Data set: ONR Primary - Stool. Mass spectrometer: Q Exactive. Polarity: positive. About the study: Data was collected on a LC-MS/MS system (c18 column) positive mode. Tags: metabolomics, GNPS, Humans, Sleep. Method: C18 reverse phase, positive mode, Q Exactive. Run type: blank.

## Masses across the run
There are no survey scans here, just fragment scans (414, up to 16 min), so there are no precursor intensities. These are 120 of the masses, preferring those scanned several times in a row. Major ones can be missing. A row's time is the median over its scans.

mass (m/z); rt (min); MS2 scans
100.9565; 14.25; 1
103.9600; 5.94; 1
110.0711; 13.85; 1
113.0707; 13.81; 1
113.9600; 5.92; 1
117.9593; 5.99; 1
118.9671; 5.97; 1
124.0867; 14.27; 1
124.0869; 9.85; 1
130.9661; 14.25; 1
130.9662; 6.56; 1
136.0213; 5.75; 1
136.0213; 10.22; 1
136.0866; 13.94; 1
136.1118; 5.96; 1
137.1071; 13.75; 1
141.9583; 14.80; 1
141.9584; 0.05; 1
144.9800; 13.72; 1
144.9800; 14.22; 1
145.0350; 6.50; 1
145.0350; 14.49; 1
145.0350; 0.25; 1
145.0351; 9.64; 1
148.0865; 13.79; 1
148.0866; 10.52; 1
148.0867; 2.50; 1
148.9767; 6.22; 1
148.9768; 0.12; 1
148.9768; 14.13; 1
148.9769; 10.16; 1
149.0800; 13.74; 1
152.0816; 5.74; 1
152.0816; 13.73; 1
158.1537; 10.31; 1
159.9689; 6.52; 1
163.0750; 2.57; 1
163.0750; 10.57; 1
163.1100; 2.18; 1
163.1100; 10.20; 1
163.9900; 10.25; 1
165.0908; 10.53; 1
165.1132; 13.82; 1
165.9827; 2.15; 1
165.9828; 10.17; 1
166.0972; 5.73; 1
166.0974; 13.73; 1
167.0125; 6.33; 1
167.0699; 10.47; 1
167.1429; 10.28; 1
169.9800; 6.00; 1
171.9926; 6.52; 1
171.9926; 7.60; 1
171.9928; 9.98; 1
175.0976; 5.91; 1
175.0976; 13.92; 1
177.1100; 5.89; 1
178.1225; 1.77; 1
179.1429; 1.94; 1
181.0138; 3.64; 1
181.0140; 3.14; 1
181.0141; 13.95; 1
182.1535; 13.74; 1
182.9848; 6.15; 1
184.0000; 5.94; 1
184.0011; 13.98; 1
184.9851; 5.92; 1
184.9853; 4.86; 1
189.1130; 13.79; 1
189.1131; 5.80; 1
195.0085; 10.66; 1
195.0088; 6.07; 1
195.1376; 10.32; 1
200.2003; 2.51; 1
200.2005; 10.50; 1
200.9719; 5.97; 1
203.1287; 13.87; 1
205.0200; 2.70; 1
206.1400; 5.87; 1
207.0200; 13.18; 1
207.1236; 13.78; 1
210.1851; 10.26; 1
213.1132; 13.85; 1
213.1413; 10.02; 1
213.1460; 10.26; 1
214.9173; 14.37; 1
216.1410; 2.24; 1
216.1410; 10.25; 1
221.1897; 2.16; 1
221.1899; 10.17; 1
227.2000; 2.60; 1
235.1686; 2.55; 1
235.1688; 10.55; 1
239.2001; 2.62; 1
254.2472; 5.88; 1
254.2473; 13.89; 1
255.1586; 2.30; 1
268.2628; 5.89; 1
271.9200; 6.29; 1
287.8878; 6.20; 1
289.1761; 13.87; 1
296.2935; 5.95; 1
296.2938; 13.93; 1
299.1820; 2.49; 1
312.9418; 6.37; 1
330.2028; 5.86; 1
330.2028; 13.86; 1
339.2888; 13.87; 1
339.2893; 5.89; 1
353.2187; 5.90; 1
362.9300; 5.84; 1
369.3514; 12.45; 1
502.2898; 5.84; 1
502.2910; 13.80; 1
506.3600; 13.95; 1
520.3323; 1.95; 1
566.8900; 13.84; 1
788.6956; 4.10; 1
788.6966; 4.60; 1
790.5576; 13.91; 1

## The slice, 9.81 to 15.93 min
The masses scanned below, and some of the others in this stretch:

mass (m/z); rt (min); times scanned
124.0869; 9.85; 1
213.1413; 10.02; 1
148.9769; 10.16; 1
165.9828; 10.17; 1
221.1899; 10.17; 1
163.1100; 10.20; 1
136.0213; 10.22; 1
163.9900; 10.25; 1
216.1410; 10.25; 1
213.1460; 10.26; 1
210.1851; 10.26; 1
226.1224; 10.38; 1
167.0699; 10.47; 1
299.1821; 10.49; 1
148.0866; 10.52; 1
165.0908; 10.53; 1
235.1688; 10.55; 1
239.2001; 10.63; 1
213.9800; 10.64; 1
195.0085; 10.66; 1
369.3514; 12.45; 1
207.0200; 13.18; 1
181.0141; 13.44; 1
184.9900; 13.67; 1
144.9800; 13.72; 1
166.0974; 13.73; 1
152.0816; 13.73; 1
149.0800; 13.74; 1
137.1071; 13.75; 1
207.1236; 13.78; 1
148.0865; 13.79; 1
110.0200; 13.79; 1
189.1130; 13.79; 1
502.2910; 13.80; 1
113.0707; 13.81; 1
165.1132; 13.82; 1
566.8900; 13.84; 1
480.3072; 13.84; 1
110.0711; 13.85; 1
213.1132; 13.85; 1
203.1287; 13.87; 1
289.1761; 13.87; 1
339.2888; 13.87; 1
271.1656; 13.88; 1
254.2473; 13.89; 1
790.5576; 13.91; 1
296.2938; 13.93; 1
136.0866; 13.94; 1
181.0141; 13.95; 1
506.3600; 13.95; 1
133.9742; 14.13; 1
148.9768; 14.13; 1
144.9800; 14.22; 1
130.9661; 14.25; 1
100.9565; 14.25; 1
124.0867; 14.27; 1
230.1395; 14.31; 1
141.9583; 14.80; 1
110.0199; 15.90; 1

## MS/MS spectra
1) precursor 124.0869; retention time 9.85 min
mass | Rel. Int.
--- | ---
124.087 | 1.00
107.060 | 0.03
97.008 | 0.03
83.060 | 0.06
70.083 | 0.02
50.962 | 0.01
The ion is C6H10N3+.
Peaks: 83.060 C4H7N2+ (loss of C2H3N) | 107.060 C6H7N2+ (loss of NH3) | 124.087 C6H10N3+ precursor

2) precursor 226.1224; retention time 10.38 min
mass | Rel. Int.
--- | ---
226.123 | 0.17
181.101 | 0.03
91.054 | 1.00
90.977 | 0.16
The ion is C15H16NO+.
Peaks: 91.054 C7H7+ (loss of C8H9NO) | 226.123 C15H16NO+ precursor

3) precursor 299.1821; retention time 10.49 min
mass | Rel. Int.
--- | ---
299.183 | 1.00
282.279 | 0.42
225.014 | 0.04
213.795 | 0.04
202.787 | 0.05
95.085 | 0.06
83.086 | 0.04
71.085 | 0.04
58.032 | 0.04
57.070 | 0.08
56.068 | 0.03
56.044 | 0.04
Not annotated.

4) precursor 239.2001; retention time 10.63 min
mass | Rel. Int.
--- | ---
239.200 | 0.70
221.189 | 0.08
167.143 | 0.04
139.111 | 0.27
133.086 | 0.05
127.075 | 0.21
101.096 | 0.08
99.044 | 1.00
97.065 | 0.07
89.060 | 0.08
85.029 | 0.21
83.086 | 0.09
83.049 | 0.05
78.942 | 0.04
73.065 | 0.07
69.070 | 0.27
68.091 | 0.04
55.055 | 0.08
The ion is C15H27O2+.
Peaks: 55.055 C4H7+ (loss of C11H20O2) | 69.070 C5H9+ (loss of C10H18O2) | 73.065 C4H9O+ (loss of C11H18O) | 83.049 C5H7O+ (loss of C10H20O) | 83.086 C6H11+ (loss of C9H16O2) | 85.029 C4H5O2+ (loss of C11H22) | 97.065 C6H9O+ (loss of C9H18O) | 99.044 C5H7O2+ (loss of C10H20) | 101.096 C6H13O+ (loss of C9H14O) | 127.075 C7H11O2+ (loss of C8H16) | 139.111 C9H15O+ (loss of C6H12O) | 167.143 C11H19O+ (loss of C4H8O) | 221.189 C15H25O+ (loss of H2O) | 239.200 C15H27O2+ precursor

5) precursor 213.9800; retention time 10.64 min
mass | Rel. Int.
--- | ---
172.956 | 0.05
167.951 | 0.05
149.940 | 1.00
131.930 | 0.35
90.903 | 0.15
Likely inorganic or metal-containing ion.

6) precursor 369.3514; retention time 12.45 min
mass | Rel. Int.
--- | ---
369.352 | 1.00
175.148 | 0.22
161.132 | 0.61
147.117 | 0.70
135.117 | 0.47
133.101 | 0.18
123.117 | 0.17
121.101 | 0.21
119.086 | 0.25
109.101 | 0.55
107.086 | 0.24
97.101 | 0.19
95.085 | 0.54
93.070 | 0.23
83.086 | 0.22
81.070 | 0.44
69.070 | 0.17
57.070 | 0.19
The ion is C27H45+. Likely class: Steroids and steroid derivatives.
Peaks: 57.070 C4H9+ | 69.070 C5H9+ | 81.070 C6H9+ | 83.086 C6H11+ | 93.070 C7H9+ | 95.085 C7H11+ | 97.101 C7H13+ | 107.086 C8H11+ | 109.101 C8H13+ | 119.086 C9H11+ | 121.101 C9H13+ | 123.117 C9H15+ | 133.101 C10H13+ | 135.117 C10H15+ | 147.117 C11H15+ | 161.132 C12H17+ | 175.148 C13H19+ (loss of C14H26) | 369.352 C27H45+ precursor

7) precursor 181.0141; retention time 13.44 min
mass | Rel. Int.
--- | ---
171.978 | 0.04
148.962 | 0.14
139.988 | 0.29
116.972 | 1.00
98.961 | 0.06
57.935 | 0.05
Likely inorganic or metal-containing ion.

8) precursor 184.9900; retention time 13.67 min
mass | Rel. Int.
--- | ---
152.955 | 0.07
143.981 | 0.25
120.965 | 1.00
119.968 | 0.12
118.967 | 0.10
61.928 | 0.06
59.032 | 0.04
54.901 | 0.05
Likely inorganic or metal-containing ion.

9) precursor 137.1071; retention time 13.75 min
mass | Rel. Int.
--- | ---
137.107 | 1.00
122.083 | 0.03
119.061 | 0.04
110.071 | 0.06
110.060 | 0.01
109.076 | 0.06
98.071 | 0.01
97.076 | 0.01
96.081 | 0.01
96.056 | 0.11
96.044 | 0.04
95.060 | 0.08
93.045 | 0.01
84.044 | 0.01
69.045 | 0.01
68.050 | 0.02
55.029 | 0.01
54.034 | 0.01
The ion is C8H13N2+.

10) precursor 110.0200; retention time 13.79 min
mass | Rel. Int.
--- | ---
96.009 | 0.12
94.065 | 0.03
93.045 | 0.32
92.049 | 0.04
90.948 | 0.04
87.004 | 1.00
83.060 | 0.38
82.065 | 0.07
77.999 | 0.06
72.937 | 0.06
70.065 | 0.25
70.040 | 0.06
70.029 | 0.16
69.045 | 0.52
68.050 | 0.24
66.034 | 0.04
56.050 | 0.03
No annotation.

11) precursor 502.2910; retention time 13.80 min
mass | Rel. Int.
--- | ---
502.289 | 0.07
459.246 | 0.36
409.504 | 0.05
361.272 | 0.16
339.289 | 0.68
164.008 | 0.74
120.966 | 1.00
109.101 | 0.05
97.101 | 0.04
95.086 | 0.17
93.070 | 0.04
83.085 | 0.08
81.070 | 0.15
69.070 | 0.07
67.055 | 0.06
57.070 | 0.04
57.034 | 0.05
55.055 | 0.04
The ion is C23H46NNaO7P+. Likely class: Glycerophospholipids.
Peaks: 55.055 C4H7+ | 57.034 C3H5O+ | 67.055 C5H7+ | 69.070 C5H9+ | 81.070 C6H9+ | 83.085 C6H11+ | 93.070 C7H9+ | 95.086 C7H11+ | 97.101 C7H13+ | 109.101 C8H13+ | 164.008 C2H8NNaO4P+ | 339.289 C21H39O3+ (loss of C2H7NNaO4P) | 361.272 C21H38NaO3+ (loss of C2H8NO4P) | 459.246 C21H41NaO7P+ (loss of C2H5N) | 502.289 C23H46NNaO7P+ precursor

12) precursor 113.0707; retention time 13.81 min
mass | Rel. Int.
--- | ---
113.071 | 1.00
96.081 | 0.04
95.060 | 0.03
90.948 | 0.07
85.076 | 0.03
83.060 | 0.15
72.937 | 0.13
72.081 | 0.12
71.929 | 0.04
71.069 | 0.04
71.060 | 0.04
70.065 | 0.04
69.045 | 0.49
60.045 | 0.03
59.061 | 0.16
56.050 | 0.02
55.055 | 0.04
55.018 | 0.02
Ion C5H9N2O+, likely [M+H]+ of C5H8N2O; structure open.
Candidates for C5H8N2O [M+H]+, with the chance of each: OCCn1ccnc1: 0.10 | none of these: 0.90
Peaks: 55.018 C3H3O+ (loss of C2H6N2) | 55.055 C4H7+ (loss of CH2N2O) | 56.050 C3H6N+ (loss of C2H3NO) | 59.061 C2H7N2+ (loss of C3H2O) | 60.045 C2H6NO+ (loss of C3H3N) | 69.045 C3H5N2+ (loss of C2H4O) | 70.065 C4H8N+ (loss of HNCO) | 71.060 C3H7N2+ (loss of C2H2O) | 83.060 C4H7N2+ (loss of CH2O) | 85.076 C4H9N2+ (loss of CO) | 95.060 C5H7N2+ (loss of H2O) | 113.071 C5H9N2O+ precursor

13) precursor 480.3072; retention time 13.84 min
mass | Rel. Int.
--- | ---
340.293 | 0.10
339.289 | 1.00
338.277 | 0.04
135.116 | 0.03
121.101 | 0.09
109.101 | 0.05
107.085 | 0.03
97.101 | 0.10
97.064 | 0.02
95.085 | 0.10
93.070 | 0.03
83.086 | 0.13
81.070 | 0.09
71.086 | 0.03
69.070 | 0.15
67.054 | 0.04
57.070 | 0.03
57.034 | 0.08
[M+H]+ of LPE 18:1, C23H46NO7P (rule-based lipid annotation).
Peaks: 57.034 C3H5O+ | 69.070 C5H9+ | 81.070 C6H9+ | 83.086 C6H11+ | 95.085 C7H11+ | 97.101 C7H13+ | 109.101 C8H13+ | 121.101 C9H13+ | 339.289 C21H39O3+ (loss of C2H8NO4P)

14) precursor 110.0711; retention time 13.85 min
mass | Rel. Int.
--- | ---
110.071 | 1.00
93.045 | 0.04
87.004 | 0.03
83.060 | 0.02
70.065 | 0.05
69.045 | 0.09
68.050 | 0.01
The ion is C5H8N3+.
Peaks: 68.050 C4H6N+ (loss of CH2N2) | 69.045 C3H5N2+ (loss of C2H3N) | 70.065 C4H8N+ (loss of CN2) | 83.060 C4H7N2+ (loss of HCN) | 93.045 C5H5N2+ (loss of NH3) | 110.071 C5H8N3+ precursor

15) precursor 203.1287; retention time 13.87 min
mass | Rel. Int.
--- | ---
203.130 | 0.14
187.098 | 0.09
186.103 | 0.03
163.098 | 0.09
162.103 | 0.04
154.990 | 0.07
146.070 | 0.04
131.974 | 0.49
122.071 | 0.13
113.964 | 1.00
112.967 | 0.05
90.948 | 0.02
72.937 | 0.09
Best ion formula, uncertain: C11H15N4+. Another ion of the same compound would help confirm this. Much of the strong signal is not assigned to this ion.

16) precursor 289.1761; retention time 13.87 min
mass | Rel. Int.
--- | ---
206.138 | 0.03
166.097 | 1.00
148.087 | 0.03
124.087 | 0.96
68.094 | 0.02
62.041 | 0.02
Ion C14H21N6O+, likely [M+H]+ of C14H20N6O; structure open.
Peaks: 124.087 C6H10N3+ (loss of C8H11N3O) | 166.097 C8H12N3O+ (loss of C6H9N3)

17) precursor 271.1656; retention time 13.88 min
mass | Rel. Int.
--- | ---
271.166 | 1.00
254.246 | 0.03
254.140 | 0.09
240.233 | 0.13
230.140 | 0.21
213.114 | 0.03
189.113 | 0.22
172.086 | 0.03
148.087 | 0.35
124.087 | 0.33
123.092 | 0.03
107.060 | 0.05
Best ion formula, uncertain: C14H19N6+.
Peaks: 107.060 C6H7N2+ (loss of C8H12N4) | 123.092 C7H11N2+ (loss of C7H8N4) | 124.087 C6H10N3+ (loss of C8H9N3) | 148.087 C8H10N3+ (loss of C6H9N3) | 172.086 C10H10N3+ (loss of C4H9N3) | 189.113 C10H13N4+ (loss of C4H6N2) | 213.114 C12H13N4+ (loss of C2H6N2) | 230.140 C12H16N5+ (loss of C2H3N) | 254.140 C14H16N5+ (loss of NH3) | 271.166 C14H19N6+ precursor

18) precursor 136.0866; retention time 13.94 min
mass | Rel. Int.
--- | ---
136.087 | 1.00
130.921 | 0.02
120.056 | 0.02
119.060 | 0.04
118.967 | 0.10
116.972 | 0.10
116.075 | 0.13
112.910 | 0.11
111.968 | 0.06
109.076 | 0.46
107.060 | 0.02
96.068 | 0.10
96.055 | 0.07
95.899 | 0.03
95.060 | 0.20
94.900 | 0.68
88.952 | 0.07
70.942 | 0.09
Best ion formula, uncertain: C7H10N3+.

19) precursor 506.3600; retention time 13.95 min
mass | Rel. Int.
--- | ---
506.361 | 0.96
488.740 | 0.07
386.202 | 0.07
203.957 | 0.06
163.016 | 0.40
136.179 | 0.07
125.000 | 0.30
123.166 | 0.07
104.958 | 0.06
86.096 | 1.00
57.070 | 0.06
The ion is C26H53NO6P+.
Peaks: 57.070 C4H9+ | 86.096 C5H12N+ | 125.000 C2H6O4P+ | 163.016 C5H8O4P+ | 506.361 C26H53NO6P+ precursor

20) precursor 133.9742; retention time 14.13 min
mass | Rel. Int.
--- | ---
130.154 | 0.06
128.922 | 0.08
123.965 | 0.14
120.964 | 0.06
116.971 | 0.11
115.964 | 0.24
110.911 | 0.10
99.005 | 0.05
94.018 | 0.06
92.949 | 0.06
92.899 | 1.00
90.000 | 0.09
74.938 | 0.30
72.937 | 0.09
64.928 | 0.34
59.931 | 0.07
Likely inorganic or metal-containing ion.

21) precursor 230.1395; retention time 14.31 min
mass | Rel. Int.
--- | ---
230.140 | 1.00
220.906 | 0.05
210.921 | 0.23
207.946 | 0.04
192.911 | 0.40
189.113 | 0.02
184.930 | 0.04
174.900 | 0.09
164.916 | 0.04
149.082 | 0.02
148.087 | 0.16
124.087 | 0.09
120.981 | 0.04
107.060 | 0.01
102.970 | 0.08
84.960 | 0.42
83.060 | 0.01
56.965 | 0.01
Best ion formula, uncertain: C12H16N5+.

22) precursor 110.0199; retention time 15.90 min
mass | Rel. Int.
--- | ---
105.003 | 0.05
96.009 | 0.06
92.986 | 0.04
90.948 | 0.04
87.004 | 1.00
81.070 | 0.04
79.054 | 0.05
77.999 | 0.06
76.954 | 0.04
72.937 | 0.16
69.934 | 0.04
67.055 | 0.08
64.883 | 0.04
Likely inorganic or metal-containing ion. A better scan would help confirm this.

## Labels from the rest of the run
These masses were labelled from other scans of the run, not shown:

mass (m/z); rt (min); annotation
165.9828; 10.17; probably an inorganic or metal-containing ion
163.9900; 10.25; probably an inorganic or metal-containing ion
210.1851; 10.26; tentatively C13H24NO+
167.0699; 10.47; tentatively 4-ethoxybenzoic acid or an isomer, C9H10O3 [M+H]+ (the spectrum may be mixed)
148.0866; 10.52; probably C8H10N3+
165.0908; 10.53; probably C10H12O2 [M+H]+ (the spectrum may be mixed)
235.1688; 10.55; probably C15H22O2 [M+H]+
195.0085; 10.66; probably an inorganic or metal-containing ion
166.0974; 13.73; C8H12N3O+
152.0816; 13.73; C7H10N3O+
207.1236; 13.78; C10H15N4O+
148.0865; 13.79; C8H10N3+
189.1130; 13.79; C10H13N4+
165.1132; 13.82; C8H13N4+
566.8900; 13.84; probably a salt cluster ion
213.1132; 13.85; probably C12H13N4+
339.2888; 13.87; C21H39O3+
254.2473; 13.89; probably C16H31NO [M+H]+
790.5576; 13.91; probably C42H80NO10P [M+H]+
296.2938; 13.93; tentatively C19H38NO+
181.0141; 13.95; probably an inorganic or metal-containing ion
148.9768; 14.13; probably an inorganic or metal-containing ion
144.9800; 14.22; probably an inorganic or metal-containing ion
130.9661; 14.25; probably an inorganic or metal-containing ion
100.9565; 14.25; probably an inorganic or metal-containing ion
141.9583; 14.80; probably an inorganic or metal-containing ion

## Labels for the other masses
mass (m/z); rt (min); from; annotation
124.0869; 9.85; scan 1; C6H10N3+
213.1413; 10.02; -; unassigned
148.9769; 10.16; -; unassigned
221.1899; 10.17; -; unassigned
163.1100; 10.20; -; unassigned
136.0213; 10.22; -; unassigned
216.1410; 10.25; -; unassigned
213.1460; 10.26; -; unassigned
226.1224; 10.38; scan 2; C15H16NO+
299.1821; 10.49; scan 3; unassigned
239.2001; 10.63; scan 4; C15H27O2+
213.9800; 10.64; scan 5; probably an inorganic or metal-containing ion
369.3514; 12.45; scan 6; C27H45+
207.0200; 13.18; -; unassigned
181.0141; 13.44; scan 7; probably an inorganic or metal-containing ion
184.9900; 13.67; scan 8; probably an inorganic or metal-containing ion
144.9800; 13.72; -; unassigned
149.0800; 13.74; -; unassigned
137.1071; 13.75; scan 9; probably C8H13N2+
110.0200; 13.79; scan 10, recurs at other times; unassigned (perhaps background, or a peak's tail)
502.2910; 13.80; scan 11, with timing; probably [M+Na]+ of the molecule that gives 480.3072 (LPE 18:1)
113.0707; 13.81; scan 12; probably C5H8N2O [M+H]+
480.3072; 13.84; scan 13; LPE 18:1, C23H46NO7P [M+H]+
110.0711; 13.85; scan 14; C5H8N3+
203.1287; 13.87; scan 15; tentatively C11H15N4+ (the spectrum may be mixed)
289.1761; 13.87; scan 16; probably C14H20N6O [M+H]+
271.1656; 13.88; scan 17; tentatively C14H19N6+
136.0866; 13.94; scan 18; tentatively C7H10N3+
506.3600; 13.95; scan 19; C26H53NO6P+
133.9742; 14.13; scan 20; probably an inorganic or metal-containing ion
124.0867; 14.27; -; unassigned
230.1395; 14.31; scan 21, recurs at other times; tentatively C12H16N5+ (perhaps background, or a peak's tail)
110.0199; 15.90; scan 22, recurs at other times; probably an inorganic or metal-containing ion (perhaps background, or a peak's tail)

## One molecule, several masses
- At 13.84 min, 2 masses probably come from one molecule, LPE 18:1 (C23H46NO7P): 480.3072 [M+H]+ and 502.2910 [M+Na]+.